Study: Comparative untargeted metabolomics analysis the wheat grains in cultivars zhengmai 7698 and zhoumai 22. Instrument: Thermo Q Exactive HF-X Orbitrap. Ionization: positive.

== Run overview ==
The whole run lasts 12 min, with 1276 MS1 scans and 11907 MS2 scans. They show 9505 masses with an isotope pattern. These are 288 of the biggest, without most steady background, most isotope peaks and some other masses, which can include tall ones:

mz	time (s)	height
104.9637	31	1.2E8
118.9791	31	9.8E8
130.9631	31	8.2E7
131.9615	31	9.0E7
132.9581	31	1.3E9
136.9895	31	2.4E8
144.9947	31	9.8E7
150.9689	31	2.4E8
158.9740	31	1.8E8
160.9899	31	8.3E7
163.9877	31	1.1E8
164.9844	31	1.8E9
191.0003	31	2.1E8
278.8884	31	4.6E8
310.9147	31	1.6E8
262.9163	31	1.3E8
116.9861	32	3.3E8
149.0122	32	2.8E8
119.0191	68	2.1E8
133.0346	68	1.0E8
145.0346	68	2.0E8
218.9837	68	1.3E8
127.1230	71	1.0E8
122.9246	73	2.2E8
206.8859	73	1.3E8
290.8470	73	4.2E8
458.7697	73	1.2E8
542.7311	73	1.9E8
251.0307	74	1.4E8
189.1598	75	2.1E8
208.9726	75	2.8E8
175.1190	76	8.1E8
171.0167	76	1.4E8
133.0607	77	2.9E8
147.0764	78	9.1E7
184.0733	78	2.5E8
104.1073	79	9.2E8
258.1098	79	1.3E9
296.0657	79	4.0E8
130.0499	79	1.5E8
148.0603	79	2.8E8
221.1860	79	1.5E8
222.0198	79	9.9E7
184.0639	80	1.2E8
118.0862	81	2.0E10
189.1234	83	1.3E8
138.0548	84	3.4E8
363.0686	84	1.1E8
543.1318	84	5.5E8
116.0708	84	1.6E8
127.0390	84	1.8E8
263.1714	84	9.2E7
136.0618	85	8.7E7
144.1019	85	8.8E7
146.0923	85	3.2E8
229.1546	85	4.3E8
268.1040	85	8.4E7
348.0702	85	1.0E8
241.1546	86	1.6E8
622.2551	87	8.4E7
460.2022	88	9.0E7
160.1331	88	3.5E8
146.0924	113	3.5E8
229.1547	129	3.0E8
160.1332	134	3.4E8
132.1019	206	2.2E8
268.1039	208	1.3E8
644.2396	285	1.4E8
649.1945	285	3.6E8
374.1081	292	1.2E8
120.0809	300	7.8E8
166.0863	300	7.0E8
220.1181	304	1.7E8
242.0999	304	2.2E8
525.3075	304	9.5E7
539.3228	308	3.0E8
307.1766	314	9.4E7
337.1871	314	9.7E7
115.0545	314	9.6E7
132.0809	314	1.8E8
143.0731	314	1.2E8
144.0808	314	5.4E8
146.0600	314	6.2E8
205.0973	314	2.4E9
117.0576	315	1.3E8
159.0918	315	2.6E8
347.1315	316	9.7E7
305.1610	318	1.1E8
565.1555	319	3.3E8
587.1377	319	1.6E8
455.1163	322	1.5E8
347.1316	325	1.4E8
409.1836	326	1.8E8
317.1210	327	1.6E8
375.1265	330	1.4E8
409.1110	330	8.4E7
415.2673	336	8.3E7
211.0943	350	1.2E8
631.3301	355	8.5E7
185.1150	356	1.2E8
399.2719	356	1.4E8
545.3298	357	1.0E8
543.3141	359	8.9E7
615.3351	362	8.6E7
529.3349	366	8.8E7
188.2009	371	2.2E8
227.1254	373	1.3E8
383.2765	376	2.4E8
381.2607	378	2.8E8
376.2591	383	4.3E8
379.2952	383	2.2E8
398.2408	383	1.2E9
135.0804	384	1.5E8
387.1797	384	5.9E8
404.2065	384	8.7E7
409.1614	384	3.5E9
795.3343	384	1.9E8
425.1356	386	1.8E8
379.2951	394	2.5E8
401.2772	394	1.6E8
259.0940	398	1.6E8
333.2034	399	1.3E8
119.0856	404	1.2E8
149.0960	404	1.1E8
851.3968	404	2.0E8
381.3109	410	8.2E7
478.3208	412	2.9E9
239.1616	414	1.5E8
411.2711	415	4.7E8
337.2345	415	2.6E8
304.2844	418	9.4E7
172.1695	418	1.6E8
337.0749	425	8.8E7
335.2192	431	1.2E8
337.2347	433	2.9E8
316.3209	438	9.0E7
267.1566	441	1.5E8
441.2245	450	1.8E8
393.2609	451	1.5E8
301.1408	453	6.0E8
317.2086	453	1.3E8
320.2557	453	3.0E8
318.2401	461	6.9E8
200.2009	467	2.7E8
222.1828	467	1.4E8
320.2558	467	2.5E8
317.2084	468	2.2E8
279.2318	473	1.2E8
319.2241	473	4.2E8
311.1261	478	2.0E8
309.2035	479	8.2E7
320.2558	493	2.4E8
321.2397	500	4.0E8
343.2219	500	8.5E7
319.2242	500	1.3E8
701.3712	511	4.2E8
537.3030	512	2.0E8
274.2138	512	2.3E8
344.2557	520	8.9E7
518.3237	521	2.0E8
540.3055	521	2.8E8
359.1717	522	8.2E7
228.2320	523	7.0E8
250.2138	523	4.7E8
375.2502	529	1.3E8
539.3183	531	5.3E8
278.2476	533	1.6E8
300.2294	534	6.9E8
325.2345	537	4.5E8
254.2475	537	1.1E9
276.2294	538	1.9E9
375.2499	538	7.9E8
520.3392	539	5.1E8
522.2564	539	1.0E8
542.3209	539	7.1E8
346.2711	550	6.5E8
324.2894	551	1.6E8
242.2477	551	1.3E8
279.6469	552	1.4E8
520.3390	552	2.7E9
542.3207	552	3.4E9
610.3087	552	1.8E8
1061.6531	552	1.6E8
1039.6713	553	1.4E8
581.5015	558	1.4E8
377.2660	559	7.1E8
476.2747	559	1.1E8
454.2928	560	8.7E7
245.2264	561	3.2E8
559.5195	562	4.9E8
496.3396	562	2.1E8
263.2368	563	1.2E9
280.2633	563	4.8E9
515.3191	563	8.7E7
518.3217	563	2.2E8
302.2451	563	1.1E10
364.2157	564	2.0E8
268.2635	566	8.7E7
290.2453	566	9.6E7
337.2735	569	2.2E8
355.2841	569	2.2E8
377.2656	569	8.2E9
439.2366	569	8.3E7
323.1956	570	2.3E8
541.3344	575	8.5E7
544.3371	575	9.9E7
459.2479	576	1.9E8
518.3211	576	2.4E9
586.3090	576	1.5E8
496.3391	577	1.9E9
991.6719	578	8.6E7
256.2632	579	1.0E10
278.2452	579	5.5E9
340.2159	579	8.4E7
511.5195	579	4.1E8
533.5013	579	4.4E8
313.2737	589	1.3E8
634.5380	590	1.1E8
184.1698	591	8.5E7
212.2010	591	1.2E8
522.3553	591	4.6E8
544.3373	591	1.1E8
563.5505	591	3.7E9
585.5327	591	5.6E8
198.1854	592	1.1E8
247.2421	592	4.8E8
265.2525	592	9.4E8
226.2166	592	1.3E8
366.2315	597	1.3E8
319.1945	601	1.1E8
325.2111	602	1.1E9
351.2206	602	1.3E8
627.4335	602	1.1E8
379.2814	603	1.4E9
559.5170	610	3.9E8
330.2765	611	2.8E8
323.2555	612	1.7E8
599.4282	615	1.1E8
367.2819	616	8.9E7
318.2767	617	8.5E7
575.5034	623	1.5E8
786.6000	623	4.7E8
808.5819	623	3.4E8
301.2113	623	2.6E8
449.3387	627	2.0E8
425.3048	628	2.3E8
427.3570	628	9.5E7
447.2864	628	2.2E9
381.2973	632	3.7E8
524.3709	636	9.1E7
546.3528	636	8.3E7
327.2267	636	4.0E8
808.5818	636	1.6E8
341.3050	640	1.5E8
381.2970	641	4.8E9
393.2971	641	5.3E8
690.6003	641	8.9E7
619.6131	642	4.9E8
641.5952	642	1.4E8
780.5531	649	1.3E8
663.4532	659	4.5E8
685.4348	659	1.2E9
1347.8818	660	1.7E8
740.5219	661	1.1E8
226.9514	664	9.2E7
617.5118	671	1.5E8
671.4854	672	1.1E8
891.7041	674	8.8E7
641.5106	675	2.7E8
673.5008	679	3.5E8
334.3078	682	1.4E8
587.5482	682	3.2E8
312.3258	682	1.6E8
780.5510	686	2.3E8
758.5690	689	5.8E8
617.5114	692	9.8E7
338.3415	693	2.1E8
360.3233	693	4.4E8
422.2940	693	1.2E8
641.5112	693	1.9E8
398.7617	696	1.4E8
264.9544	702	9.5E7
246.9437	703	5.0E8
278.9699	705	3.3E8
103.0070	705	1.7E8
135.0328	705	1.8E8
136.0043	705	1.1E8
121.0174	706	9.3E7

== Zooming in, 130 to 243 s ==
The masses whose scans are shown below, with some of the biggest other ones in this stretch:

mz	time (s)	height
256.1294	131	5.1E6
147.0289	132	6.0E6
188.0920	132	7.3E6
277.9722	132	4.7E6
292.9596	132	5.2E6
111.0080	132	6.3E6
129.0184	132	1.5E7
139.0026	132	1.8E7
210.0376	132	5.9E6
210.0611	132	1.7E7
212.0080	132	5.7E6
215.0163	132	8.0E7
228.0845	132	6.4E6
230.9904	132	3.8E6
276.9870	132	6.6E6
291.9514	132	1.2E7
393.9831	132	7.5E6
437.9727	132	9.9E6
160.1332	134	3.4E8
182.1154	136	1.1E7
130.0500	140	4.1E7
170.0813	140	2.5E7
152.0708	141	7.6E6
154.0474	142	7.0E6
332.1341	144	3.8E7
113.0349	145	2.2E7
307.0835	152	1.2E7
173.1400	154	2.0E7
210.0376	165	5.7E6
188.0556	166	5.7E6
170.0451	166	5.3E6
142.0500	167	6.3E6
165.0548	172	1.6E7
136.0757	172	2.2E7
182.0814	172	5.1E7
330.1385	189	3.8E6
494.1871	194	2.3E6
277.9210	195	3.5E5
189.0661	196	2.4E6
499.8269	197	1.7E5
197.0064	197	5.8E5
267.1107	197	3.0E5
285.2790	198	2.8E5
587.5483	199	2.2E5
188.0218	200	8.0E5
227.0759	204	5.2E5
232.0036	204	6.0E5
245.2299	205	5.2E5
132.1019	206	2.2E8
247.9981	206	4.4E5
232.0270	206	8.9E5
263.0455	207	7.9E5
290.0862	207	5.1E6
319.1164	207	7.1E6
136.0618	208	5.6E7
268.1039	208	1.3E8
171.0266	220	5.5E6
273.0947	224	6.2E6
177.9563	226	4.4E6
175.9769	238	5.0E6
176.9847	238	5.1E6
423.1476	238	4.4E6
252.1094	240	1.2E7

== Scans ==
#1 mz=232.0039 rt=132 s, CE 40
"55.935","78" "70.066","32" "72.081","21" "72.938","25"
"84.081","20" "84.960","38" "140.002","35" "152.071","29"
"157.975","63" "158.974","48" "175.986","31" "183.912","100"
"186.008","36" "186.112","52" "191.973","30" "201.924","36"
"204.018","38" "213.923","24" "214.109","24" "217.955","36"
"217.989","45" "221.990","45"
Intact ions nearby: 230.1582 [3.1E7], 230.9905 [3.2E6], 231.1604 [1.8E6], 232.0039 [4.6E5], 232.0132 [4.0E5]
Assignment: Likely inorganic or metal-containing ion. The spectrum may be mixed.

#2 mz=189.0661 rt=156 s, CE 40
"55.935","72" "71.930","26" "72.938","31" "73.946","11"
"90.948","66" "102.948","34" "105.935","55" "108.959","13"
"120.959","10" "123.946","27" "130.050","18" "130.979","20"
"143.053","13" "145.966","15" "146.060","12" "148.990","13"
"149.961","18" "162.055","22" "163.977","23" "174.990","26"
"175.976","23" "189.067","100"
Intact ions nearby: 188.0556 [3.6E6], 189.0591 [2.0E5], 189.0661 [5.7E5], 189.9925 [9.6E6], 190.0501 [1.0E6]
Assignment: Losses from the precursor: HCN to 162.055. The spectrum may be mixed.

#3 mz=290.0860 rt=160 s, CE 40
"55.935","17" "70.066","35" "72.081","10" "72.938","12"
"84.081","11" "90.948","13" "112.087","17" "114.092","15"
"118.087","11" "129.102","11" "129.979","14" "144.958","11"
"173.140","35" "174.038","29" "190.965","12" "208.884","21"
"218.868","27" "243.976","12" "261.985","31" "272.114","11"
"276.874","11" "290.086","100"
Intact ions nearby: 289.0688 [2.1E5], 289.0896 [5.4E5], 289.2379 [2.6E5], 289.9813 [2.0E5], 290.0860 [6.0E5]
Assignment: Composition C10H13N5NaO4+; not identified further. Another ion of the same compound would help confirm this.

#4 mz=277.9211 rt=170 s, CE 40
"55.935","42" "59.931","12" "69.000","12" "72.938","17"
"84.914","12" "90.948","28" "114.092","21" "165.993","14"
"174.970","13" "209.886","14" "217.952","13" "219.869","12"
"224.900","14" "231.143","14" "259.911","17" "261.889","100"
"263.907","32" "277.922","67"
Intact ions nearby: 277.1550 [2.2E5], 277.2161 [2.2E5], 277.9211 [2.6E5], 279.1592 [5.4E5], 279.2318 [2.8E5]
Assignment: Likely inorganic or metal-containing ion. The spectrum may be mixed.

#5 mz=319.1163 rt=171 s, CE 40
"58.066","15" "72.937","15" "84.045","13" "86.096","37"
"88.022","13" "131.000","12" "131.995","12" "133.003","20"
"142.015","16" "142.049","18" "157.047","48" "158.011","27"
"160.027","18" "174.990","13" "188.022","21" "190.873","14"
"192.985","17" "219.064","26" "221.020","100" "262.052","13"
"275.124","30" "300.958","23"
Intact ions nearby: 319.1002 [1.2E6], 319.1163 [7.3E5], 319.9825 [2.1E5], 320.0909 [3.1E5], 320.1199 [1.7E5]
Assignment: Low-mass fragments fit 86.096 C5H12N+, 84.045 C4H6NO+, 58.066 C3H8N+. Possible markers: 86.096 (leucine or isoleucine immonium). The spectrum may be mixed.

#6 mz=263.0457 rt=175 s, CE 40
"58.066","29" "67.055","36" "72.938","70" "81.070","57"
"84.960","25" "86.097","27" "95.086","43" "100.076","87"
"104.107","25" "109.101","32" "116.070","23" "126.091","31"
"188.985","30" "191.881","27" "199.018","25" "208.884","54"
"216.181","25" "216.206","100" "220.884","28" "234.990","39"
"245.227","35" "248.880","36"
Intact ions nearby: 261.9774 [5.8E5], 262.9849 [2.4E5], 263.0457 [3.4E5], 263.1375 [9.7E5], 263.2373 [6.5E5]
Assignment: Low-mass fragments fit 116.070 C5H10NO2+, 100.076 C5H10NO+, 81.070 C6H9+, 67.055 C5H7+, 58.066 C3H8N+. The spectrum may be mixed.

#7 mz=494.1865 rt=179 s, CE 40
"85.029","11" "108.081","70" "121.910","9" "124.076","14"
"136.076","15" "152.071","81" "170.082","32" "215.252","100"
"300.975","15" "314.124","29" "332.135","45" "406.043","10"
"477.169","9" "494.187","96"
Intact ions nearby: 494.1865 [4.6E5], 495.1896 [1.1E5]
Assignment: Losses from the precursor: C6H10O5 to 332.135, C6H12O6 to 314.124, C12H20O10 to 170.082. Likely formula C20H31NO13 ([M+H]+, ion C20H32NO13+).
Candidates for C20H31NO13 [M+H]+, with the chance of each:
- Cc1ncc(COC2OC(CO)C(OC3OC(CO)C(O)C(O)C3O)C(O)C2O)c(CO)c1O (0.10)
- Cc1ncc(COC2(COC3(CO)OC(CO)C(O)C3O)OC(CO)C(O)C2O)c(CO)c1O (0.06)
- Cc1ncc(CO)c(COC2OC(COC3OC(CO)C(O)C(O)C3O)C(O)C(O)C2O)c1O (0.05)
- Cc1ncc(COC2OC(CO)C(O)C(O)C2O)c(COC2OC(CO)C(O)C(O)C2O)c1O (in silico) (0.05)
- other (0.74)

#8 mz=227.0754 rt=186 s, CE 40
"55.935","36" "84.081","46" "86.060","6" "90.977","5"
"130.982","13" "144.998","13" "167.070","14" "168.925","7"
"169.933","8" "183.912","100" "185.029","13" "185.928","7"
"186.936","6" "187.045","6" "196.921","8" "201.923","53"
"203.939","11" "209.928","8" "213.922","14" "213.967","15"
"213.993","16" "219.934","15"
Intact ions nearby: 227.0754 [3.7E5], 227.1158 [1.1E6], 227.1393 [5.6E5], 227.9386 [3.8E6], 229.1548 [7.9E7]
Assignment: Unassigned. The spectrum may be mixed.

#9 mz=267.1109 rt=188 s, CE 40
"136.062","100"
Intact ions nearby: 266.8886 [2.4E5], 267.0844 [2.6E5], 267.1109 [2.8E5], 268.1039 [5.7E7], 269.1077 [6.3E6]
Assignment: Composition C11H20KN2O3+; not identified further. Another ion of the same compound would help confirm this. The spectrum may be mixed.

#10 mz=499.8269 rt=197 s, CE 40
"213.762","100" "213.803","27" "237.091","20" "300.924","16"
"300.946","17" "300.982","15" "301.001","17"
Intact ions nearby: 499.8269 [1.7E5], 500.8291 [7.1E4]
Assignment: Likely inorganic or metal-containing ion.

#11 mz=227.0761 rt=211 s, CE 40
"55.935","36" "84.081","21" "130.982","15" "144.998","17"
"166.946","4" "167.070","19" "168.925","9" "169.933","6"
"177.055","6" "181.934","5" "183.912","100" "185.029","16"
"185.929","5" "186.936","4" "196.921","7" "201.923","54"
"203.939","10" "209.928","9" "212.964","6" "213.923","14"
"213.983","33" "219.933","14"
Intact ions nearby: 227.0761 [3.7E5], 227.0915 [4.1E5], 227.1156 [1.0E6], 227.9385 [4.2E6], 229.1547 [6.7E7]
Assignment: No annotation. The spectrum may be mixed.

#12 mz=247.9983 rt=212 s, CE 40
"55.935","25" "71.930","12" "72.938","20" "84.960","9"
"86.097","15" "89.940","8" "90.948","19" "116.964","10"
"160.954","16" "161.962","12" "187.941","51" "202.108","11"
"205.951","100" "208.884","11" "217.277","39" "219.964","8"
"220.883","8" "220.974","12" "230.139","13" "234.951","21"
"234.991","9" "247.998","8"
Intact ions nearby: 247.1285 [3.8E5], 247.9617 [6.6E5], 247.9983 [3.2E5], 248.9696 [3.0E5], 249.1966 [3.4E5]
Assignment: Likely inorganic or metal-containing ion. The spectrum may be mixed.

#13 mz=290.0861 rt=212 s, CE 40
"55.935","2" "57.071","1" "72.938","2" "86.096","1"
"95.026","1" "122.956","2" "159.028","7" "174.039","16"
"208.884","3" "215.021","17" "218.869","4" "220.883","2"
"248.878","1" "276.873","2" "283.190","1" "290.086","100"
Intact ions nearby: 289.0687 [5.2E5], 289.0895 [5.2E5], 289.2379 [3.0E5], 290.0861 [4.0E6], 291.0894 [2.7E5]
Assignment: Composition C10H13N5NaO4+; not identified further. A better scan would help confirm this.

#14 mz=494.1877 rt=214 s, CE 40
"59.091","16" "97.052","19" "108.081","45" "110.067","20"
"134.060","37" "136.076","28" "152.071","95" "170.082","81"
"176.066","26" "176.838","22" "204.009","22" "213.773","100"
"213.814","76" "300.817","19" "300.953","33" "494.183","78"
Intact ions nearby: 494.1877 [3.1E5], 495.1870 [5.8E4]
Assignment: Losses from the precursor: C12H20O10 to 170.082. Low-mass fragments fit 170.082 C8H12NO3+, 152.071 C8H10NO2+, 136.076 C8H10NO+, 108.081 C7H10N+. Possible markers: 136.076 (tyrosine immonium).

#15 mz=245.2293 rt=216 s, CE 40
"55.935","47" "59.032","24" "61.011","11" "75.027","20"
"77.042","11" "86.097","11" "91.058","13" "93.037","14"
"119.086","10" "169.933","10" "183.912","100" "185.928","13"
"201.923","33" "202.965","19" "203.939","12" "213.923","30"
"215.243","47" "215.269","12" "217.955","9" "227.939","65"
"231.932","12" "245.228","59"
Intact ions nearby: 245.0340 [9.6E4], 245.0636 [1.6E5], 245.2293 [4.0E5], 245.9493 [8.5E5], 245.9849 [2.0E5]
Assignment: Not annotated. The spectrum may be mixed.

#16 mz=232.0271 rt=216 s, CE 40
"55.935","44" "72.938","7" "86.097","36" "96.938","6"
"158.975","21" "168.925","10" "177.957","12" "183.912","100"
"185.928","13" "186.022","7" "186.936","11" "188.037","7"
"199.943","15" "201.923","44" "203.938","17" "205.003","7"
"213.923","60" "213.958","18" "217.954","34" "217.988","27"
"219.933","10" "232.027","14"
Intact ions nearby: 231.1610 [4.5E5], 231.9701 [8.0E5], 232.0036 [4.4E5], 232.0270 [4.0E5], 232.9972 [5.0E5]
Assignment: Likely inorganic or metal-containing ion. The spectrum may be mixed.

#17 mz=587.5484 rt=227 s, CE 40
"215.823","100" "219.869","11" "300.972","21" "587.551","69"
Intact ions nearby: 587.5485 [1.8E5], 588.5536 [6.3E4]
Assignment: Composition C36H72N2NaO2+; not identified further. Another ion of the same compound would help confirm this. Some main peaks are unassigned, so the spectrum may be mixed.

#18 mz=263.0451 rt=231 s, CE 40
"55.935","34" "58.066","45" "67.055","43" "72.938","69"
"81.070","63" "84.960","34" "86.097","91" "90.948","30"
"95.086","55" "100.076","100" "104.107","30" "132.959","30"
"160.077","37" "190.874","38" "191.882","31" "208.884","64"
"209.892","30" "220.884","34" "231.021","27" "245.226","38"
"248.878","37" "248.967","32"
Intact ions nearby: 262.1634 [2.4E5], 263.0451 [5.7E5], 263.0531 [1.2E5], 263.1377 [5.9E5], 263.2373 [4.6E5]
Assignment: Low-mass fragments fit 100.076 C5H10NO+, 81.070 C6H9+, 67.055 C5H7+, 58.066 C3H8N+. The spectrum may be mixed.

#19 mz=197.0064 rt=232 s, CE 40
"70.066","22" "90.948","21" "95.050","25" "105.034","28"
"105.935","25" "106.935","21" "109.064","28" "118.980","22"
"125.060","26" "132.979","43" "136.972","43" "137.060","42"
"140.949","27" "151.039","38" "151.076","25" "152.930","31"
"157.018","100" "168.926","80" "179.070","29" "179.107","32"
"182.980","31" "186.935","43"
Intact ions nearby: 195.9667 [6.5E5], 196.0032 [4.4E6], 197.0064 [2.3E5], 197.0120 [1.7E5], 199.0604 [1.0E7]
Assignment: No confident match or formula. The spectrum may be mixed.

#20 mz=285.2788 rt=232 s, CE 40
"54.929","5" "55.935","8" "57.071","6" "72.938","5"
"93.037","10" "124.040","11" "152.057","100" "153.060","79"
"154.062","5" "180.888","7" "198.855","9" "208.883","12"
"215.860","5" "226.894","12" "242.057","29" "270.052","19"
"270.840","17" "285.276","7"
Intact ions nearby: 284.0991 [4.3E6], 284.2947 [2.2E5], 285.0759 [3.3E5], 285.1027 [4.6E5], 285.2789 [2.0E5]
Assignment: Low-mass fragments fit 57.071 C4H9+. The spectrum may be mixed.

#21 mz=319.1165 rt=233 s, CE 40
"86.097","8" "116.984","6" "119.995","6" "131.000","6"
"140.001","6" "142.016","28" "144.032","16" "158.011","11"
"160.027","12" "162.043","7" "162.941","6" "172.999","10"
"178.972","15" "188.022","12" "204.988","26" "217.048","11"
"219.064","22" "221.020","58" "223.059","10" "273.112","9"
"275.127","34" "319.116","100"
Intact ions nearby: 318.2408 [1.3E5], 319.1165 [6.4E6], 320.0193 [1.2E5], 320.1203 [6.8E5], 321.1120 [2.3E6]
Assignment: Losses from the precursor: CO2 to 275.127, CH2O2 to 273.112. Low-mass fragments fit 86.097 C5H12N+. Formula candidates: C11H20N4O5P+, score 0.25.

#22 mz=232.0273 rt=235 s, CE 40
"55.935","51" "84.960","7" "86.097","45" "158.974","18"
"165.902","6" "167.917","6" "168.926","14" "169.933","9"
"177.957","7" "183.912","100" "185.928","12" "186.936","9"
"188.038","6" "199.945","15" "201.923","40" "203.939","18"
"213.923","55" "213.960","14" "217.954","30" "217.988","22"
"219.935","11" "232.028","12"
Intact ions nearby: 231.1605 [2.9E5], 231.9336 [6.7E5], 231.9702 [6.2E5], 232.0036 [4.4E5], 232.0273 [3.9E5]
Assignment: Likely inorganic or metal-containing ion. The spectrum may be mixed.

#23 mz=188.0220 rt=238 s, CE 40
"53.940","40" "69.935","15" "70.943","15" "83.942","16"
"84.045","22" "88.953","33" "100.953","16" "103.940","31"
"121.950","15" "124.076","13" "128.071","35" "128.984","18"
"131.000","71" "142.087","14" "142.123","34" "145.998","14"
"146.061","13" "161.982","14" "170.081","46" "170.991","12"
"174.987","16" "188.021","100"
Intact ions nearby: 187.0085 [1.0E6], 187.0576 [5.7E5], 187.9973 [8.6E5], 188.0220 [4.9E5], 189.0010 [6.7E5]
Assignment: Low-mass fragments fit 84.045 C4H6NO+. Possible markers: 84.045 (glutamate or glutamine fragment). The spectrum may be mixed.

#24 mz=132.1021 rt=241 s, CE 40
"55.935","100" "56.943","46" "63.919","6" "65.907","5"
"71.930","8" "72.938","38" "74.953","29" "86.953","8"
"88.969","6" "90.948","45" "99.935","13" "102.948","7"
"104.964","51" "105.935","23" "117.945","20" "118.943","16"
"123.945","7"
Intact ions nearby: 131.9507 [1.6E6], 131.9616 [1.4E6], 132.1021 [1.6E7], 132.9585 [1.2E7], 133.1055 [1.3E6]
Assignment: Likely inorganic or metal-containing ion.

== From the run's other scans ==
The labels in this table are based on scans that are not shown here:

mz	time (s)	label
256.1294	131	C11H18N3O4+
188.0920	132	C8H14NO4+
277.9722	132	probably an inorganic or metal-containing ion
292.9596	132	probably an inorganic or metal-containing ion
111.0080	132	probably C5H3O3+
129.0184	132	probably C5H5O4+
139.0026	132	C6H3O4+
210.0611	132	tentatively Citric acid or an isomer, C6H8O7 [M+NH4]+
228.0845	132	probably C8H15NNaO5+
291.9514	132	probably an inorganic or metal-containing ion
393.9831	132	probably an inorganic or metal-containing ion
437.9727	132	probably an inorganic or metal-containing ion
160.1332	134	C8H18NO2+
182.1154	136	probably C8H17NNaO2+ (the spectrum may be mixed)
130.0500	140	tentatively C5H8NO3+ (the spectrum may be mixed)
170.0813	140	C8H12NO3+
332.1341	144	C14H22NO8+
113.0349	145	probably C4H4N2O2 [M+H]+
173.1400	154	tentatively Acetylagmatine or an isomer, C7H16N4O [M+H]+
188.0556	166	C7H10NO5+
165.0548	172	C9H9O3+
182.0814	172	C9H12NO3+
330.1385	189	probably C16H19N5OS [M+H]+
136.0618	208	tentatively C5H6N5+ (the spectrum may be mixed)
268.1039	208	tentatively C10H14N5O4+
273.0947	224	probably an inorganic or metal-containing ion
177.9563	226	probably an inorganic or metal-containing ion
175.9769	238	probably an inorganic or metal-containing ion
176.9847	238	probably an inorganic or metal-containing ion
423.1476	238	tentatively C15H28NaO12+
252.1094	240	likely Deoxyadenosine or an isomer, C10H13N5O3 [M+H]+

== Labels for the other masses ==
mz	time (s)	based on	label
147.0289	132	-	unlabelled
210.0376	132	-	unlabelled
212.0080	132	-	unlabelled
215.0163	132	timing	probably [M+Na]+ of the molecule that gives 210.0611 (tentatively Citric acid or an isomer)
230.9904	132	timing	probably [M+K]+ of the molecule that gives 210.0611 (tentatively Citric acid or an isomer)
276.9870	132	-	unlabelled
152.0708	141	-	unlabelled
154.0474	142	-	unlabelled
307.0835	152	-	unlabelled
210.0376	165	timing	probably [M+Na]+ of the molecule that gives 188.0556 (C7H9NO5)
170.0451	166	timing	probably [M+H-H2O]+ of the molecule that gives 188.0556 (C7H9NO5)
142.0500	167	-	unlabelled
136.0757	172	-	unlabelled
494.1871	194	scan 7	probably C20H31NO13 [M+H]+
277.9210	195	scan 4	probably an inorganic or metal-containing ion
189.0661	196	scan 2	unlabelled
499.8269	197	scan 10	probably an inorganic or metal-containing ion
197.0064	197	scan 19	unlabelled
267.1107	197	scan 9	probably C11H20KN2O3+ (the spectrum may be mixed)
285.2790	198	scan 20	unlabelled
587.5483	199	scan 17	probably C36H72N2NaO2+ (the spectrum may be mixed)
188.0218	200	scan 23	unlabelled
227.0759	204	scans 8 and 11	unlabelled
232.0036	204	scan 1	probably an inorganic or metal-containing ion
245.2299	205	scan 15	unlabelled
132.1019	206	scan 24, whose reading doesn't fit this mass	unlabelled
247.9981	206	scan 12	probably an inorganic or metal-containing ion
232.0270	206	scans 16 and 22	probably an inorganic or metal-containing ion
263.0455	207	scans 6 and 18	unlabelled
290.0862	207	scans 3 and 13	probably C10H13N5NaO4+
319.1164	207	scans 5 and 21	unlabelled
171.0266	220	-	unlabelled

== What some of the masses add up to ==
- At 132 s, 3 masses probably come from one molecule, tentatively Citric acid or an isomer (C6H8O7): 210.0611 [M+NH4]+, 215.0163 [M+Na]+ and 230.9904 [M+K]+.
- At 166 s, 3 masses probably come from one molecule, C7H9NO5: 188.0556 [M+H]+, 210.0376 [M+Na]+ and 170.0451 [M+H-H2O]+.